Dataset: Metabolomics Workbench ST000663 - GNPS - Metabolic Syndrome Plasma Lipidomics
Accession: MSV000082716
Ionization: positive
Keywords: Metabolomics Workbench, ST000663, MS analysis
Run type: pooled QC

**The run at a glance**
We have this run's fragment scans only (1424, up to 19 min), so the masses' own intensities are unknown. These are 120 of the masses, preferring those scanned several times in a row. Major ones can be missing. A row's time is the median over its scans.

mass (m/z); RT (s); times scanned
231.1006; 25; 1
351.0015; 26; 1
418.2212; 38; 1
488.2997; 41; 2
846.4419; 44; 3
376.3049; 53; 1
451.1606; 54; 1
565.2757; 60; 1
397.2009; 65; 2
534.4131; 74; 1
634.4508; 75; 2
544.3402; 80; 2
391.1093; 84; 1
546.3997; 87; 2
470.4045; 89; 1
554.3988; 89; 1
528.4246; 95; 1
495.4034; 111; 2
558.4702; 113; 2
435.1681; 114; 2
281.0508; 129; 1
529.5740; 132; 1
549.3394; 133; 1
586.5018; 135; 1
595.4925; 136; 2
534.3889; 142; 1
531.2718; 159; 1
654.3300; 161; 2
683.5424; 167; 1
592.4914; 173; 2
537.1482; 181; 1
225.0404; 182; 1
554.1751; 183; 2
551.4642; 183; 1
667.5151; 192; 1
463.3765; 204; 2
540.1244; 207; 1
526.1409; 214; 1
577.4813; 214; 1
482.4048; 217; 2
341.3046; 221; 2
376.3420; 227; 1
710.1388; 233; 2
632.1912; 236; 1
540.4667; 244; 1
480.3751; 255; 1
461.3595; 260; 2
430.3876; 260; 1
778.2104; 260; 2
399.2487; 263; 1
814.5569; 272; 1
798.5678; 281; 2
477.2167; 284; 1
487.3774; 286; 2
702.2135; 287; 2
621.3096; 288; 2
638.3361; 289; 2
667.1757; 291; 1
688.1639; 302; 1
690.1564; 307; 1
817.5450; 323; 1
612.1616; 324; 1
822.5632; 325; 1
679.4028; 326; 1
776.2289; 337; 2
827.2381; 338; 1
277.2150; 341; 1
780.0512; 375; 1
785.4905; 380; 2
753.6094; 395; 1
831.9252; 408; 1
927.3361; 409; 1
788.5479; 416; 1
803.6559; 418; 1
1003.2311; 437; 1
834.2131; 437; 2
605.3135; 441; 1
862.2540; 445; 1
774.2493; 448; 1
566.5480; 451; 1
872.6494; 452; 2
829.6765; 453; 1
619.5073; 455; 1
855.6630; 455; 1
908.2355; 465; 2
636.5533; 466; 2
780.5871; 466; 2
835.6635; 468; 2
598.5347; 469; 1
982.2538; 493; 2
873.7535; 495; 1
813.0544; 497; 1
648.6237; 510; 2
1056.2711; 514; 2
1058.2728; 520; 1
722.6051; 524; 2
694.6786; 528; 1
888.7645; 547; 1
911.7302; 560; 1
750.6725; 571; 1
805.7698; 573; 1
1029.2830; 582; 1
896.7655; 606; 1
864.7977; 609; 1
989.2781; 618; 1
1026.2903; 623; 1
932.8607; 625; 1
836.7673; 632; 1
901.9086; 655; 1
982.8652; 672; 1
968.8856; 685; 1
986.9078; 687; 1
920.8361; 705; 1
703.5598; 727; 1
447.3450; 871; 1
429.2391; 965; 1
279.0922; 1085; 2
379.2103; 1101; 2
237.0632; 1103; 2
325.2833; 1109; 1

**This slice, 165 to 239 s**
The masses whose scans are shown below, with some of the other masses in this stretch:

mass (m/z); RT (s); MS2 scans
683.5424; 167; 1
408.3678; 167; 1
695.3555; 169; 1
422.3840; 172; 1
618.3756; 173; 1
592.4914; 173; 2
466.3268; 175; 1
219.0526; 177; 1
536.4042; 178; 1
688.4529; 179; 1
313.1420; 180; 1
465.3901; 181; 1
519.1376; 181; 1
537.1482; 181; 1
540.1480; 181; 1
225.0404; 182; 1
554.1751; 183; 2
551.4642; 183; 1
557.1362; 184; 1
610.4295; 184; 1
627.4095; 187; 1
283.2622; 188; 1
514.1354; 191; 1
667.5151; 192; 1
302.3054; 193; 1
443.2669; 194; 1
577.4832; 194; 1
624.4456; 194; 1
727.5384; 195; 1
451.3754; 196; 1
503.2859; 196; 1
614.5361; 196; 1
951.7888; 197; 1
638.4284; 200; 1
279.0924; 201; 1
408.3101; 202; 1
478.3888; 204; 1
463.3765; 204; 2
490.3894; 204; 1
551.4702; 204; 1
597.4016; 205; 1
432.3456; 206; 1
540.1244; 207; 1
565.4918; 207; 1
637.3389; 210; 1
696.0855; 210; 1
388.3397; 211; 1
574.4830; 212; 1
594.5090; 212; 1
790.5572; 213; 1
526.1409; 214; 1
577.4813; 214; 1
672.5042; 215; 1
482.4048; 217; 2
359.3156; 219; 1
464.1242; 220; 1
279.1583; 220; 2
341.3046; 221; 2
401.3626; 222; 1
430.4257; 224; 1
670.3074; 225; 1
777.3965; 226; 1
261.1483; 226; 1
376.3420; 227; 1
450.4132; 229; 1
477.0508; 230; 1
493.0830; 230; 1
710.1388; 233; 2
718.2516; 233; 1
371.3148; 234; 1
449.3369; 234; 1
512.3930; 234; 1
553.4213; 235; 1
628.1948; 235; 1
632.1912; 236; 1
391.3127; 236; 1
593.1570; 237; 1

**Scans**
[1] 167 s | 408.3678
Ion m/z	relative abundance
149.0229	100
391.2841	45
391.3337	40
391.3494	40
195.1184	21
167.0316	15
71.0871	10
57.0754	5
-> Composition C22H50NO5+; not identified further. This scan alone may not settle the call.

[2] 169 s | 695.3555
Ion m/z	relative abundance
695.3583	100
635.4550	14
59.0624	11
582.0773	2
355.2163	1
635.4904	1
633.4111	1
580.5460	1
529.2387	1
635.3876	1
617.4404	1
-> Ion formula probably C35H57N2O8P2+. Another ion of the same compound would help confirm this.

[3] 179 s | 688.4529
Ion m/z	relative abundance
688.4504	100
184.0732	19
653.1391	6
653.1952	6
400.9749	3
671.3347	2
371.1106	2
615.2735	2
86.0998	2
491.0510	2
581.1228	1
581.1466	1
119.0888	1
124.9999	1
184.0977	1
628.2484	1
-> Likely the lipid PS 30:1 (C36H68NO10P, [M+H-H2O]+).

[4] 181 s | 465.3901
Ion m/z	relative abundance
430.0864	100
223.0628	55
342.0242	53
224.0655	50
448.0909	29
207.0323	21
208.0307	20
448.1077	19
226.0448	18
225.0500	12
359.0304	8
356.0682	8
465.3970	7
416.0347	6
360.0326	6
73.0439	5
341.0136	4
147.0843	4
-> Ion formula probably C27H54NaO4+. Another ion of the same compound would help confirm this. Some main peaks are unassigned, so the spectrum may be mixed.

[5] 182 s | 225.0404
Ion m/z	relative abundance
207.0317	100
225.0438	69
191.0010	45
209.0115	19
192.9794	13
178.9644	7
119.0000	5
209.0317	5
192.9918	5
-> Likely siloxane background ion. Estimated probability 0.95.

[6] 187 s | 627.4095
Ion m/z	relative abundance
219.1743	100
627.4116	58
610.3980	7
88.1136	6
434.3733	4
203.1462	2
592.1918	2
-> Tentative formulas, best first: C34H59O10+ 0.16.

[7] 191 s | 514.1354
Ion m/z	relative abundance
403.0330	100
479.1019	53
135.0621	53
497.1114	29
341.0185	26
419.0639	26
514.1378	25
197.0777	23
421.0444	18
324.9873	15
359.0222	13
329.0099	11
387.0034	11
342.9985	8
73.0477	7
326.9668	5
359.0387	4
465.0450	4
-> Precursor loses NH3 to 497.1114, H2O + NH3 to 479.1019.

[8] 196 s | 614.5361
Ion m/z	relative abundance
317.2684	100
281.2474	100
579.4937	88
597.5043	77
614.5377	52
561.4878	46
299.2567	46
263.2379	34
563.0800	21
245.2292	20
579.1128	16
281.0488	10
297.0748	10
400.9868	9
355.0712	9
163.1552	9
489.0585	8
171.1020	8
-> Small ions: 163.1552 C6H19N4O+.

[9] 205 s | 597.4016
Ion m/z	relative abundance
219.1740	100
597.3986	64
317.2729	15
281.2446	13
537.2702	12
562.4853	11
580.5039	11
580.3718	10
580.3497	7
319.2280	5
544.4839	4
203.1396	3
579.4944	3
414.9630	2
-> Tentative formulas, best first: C34H53N4O5+ 0.08.

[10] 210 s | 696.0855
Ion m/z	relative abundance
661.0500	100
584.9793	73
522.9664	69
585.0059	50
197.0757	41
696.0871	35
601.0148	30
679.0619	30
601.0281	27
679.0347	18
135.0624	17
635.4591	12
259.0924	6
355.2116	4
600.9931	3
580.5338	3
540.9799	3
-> Precursor loses NH3 to 679.0619, H2O + NH3 to 661.0500.

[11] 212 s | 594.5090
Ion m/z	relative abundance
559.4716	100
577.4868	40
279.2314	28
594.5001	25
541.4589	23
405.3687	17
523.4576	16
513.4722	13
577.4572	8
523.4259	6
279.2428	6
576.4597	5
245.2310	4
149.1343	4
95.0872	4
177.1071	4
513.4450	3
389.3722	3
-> Ion C36H68NO5+, likely [M+NH4]+ of C36H64O5; structure open. Estimated probability 0.84.
Peak assignments:
577.4868: C36H65O5+ (NH3 lost)
559.4716: C36H63O4+ (H2O + NH3 lost)
541.4589: C36H61O3+ (2 H2O + NH3 lost)
279.2314: C18H31O2+

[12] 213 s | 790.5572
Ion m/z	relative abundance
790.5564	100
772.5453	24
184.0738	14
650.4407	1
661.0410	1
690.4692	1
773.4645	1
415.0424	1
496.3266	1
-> Ion formula probably C42H81NO10P+. Estimated probability 0.90. Class: Glycerophospholipids.
Peak assignments:
790.5564: precursor
772.5453: C42H79NO9P+ (H2O lost)
650.4407: C33H65NO9P+
184.0738: C5H15NO4P+

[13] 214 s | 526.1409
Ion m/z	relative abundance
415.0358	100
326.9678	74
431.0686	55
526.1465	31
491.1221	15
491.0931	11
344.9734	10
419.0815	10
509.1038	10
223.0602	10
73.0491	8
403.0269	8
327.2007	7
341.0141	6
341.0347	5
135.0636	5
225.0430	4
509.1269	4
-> Likely siloxane background ion. Estimated probability 0.95.

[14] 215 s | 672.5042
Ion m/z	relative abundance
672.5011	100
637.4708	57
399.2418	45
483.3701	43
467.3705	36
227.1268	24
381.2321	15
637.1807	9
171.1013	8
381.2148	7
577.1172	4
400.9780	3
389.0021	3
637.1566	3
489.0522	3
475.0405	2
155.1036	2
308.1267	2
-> Ion formula probably C37H70NO9+.
Peak assignments:
672.5011: precursor
637.4708: C37H65O8+ (H2O + NH3 lost)
483.3701: C28H51O6+
467.3705: C28H51O5+
381.2148: C17H33O9+
227.1268: C12H19O4+
171.1013: C9H15O3+

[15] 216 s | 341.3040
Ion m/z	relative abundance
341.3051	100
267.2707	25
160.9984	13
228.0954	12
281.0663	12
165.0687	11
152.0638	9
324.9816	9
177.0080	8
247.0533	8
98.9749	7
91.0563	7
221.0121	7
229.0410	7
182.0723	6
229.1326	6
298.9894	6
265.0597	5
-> Ion formula probably C21H41O3+.

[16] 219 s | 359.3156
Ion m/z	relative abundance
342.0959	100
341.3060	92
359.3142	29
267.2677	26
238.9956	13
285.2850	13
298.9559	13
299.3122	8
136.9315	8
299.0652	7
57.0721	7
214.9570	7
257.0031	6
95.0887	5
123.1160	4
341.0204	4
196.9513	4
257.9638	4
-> Composition C21H43O4+; not identified further.

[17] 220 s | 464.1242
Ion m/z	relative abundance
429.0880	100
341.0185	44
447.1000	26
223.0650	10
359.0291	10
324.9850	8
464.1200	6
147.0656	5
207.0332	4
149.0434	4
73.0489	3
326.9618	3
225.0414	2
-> Likely siloxane background ion. Estimated probability 0.95.

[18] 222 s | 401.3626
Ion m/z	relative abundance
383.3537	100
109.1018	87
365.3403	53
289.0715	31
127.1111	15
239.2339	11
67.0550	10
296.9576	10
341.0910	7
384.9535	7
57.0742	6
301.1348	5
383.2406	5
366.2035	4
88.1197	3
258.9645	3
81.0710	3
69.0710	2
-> Ion C24H49O4+, likely [M+H]+ of C24H48O4; structure open. Estimated probability 0.97. Class: Fatty Acyls.
Peak assignments:
383.3537: C24H47O3+ (H2O lost)
365.3403: C24H45O2+ (2 H2O lost)
127.1111: C8H15O+
109.1018: C8H13+
67.0550: C5H7+

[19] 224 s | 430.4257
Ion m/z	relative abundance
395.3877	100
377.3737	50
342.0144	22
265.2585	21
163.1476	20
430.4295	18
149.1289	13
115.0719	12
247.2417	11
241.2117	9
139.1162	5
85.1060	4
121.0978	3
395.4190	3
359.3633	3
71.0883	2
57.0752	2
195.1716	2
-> Ion formula probably C26H56NO3+. This scan alone may not settle the call.

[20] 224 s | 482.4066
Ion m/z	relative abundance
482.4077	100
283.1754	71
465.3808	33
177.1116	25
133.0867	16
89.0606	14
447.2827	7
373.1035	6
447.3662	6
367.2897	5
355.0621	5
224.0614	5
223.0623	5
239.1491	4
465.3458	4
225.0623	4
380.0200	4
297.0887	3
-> Ion C25H56NO7+, likely [M+NH4]+ of C25H52O7; structure open. Estimated probability 0.91.
Candidates for C25H52O7 [M+NH4]+, with the chance of each:
0.20 CCCCCCCCCCCCCOCCOCCOCCOCCOCCOCCO
0.10 CCCCCCCCCCCC(C)OCCOCCOCCOCCOCCOCCO (in silico)
0.70 something else
Peak assignments:
482.4077: precursor
465.3808: C25H53O7+ (NH3 lost)
447.3662: C25H51O6+ (H2O + NH3 lost)
283.1754: C12H27O7+
239.1491: C10H23O6+

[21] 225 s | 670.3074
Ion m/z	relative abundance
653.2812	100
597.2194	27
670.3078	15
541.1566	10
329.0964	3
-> Tentative formulas, best first: C32H48NO14+ 0.46. Precursor loses NH3 to 653.2812.

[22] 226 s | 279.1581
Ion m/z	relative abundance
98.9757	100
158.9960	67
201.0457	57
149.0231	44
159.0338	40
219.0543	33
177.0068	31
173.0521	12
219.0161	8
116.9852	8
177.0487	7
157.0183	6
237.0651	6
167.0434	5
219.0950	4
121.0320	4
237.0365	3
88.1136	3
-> Probably not a sample metabolite as such: calcium adduct ion, CaC10H27N2O4+. Estimated probability 0.73.

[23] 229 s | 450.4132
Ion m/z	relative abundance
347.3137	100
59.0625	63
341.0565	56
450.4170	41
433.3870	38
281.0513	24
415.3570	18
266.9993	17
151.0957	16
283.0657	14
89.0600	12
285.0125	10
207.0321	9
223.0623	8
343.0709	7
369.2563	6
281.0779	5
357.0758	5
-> Precursor loses NH3 to 433.3870. Small ions: 89.0600 C4H9O2+.

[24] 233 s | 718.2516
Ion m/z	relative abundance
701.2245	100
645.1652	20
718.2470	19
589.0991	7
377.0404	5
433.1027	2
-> Tentative formulas, best first: C29H45NNaO18+ 0.52. Top candidate: [M+Na]+ of C29H45NO18. Assuming C29H45NNaO18+: peaks explained: 701.2245 C29H42NaO18+, 645.1652 C25H34NaO18+, 589.0991 C21H26NaO18+.

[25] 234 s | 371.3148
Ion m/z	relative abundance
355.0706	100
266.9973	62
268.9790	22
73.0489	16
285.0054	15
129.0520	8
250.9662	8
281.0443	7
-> Ion formula probably C22H43O4+. This scan alone may not settle the call. Some main peaks are unassigned, so the spectrum may be mixed.

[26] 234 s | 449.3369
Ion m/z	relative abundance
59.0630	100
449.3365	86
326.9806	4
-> Ion formula probably C29H46NaO2+. Another ion of the same compound would help confirm this. Some main peaks are unassigned, so the spectrum may be mixed.

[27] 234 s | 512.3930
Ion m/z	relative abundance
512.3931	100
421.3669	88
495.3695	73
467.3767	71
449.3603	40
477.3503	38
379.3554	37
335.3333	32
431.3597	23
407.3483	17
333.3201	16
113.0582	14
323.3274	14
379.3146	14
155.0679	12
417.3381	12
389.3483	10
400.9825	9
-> Composition C29H54NO6+; not identified further. Estimated probability 0.94.
Peak assignments:
512.3931: precursor
495.3695: C29H51O6+ (NH3 lost)
467.3767: C28H51O5+ (CH3NO lost)
449.3603: C28H49O4+ (CH5NO2 lost)
421.3669: C27H49O3+ (C2H5NO3 lost)
417.3381: C27H45O3+
379.3554: C25H47O2+
335.3333: C23H43O+

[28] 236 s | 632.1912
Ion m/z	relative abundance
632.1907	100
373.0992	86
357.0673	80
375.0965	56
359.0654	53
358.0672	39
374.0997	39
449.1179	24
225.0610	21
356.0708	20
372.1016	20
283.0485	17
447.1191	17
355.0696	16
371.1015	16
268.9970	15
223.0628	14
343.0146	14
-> Tentative formulas, best first: C25H34N3O16+ 0.18.

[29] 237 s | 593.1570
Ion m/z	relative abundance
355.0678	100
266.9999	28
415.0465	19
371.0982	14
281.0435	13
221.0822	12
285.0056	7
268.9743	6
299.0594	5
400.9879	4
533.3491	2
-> Likely siloxane background ion. Estimated probability 0.95.

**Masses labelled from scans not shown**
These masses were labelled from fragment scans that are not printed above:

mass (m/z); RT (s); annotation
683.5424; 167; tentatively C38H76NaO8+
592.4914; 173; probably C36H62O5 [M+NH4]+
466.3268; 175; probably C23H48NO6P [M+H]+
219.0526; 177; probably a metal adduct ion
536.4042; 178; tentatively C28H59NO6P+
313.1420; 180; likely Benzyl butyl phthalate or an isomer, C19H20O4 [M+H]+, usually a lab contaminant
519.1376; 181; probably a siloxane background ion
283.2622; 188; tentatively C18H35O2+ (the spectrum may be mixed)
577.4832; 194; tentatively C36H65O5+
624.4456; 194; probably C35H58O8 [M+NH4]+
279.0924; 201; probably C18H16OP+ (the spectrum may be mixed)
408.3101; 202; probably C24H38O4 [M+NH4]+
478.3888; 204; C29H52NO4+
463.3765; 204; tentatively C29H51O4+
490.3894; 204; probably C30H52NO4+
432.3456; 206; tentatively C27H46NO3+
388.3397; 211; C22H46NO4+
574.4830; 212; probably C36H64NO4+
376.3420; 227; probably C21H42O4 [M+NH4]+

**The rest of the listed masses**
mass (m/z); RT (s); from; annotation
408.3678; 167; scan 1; probably C22H50NO5+
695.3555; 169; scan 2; tentatively C35H57N2O8P2+
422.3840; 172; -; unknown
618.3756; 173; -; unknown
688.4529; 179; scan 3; likely PS 30:1, C36H68NO10P [M+H-H2O]+
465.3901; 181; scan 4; tentatively C27H54NaO4+ (the spectrum may be mixed)
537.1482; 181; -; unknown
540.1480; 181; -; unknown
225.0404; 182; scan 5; probably a siloxane background ion
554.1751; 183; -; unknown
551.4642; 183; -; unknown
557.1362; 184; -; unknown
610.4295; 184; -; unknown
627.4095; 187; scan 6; unknown
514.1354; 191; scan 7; unknown
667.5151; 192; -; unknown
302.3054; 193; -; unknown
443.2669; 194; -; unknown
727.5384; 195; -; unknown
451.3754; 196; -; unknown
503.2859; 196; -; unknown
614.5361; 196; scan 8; unknown
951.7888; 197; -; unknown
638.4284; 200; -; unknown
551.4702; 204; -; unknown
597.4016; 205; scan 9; unknown
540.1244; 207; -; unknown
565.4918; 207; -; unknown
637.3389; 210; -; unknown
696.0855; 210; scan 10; unknown
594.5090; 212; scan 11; probably C36H64O5 [M+NH4]+
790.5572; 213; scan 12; tentatively C42H81NO10P+
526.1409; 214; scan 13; probably a siloxane background ion
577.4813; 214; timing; probably [M+H]+ of the molecule that gives 594.5090 (C36H64O5)
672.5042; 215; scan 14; tentatively C37H70NO9+
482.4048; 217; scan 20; probably C25H52O7 [M+NH4]+
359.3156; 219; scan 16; probably C21H43O4+
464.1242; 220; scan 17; probably a siloxane background ion
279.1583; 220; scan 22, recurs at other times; probably a calcium adduct ion (perhaps background, or a peak's tail)
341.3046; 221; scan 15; tentatively C21H41O3+
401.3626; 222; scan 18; probably C24H48O4 [M+H]+
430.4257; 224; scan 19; tentatively C26H56NO3+
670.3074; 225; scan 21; unknown
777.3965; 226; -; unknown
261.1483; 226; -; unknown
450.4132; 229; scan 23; unknown
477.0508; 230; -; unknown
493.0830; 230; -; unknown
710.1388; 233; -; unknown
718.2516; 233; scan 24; unknown
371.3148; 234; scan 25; tentatively C22H43O4+ (the spectrum may be mixed)
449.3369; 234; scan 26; tentatively C29H46NaO2+ (the spectrum may be mixed)
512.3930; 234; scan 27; C29H54NO6+
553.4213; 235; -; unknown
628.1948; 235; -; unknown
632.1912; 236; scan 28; unknown
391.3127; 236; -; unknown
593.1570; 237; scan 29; probably a siloxane background ion

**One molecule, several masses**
- At 212 s, 2 masses probably come from one molecule, C36H64O5: 594.5090 [M+NH4]+ and 577.4813 [M+H]+.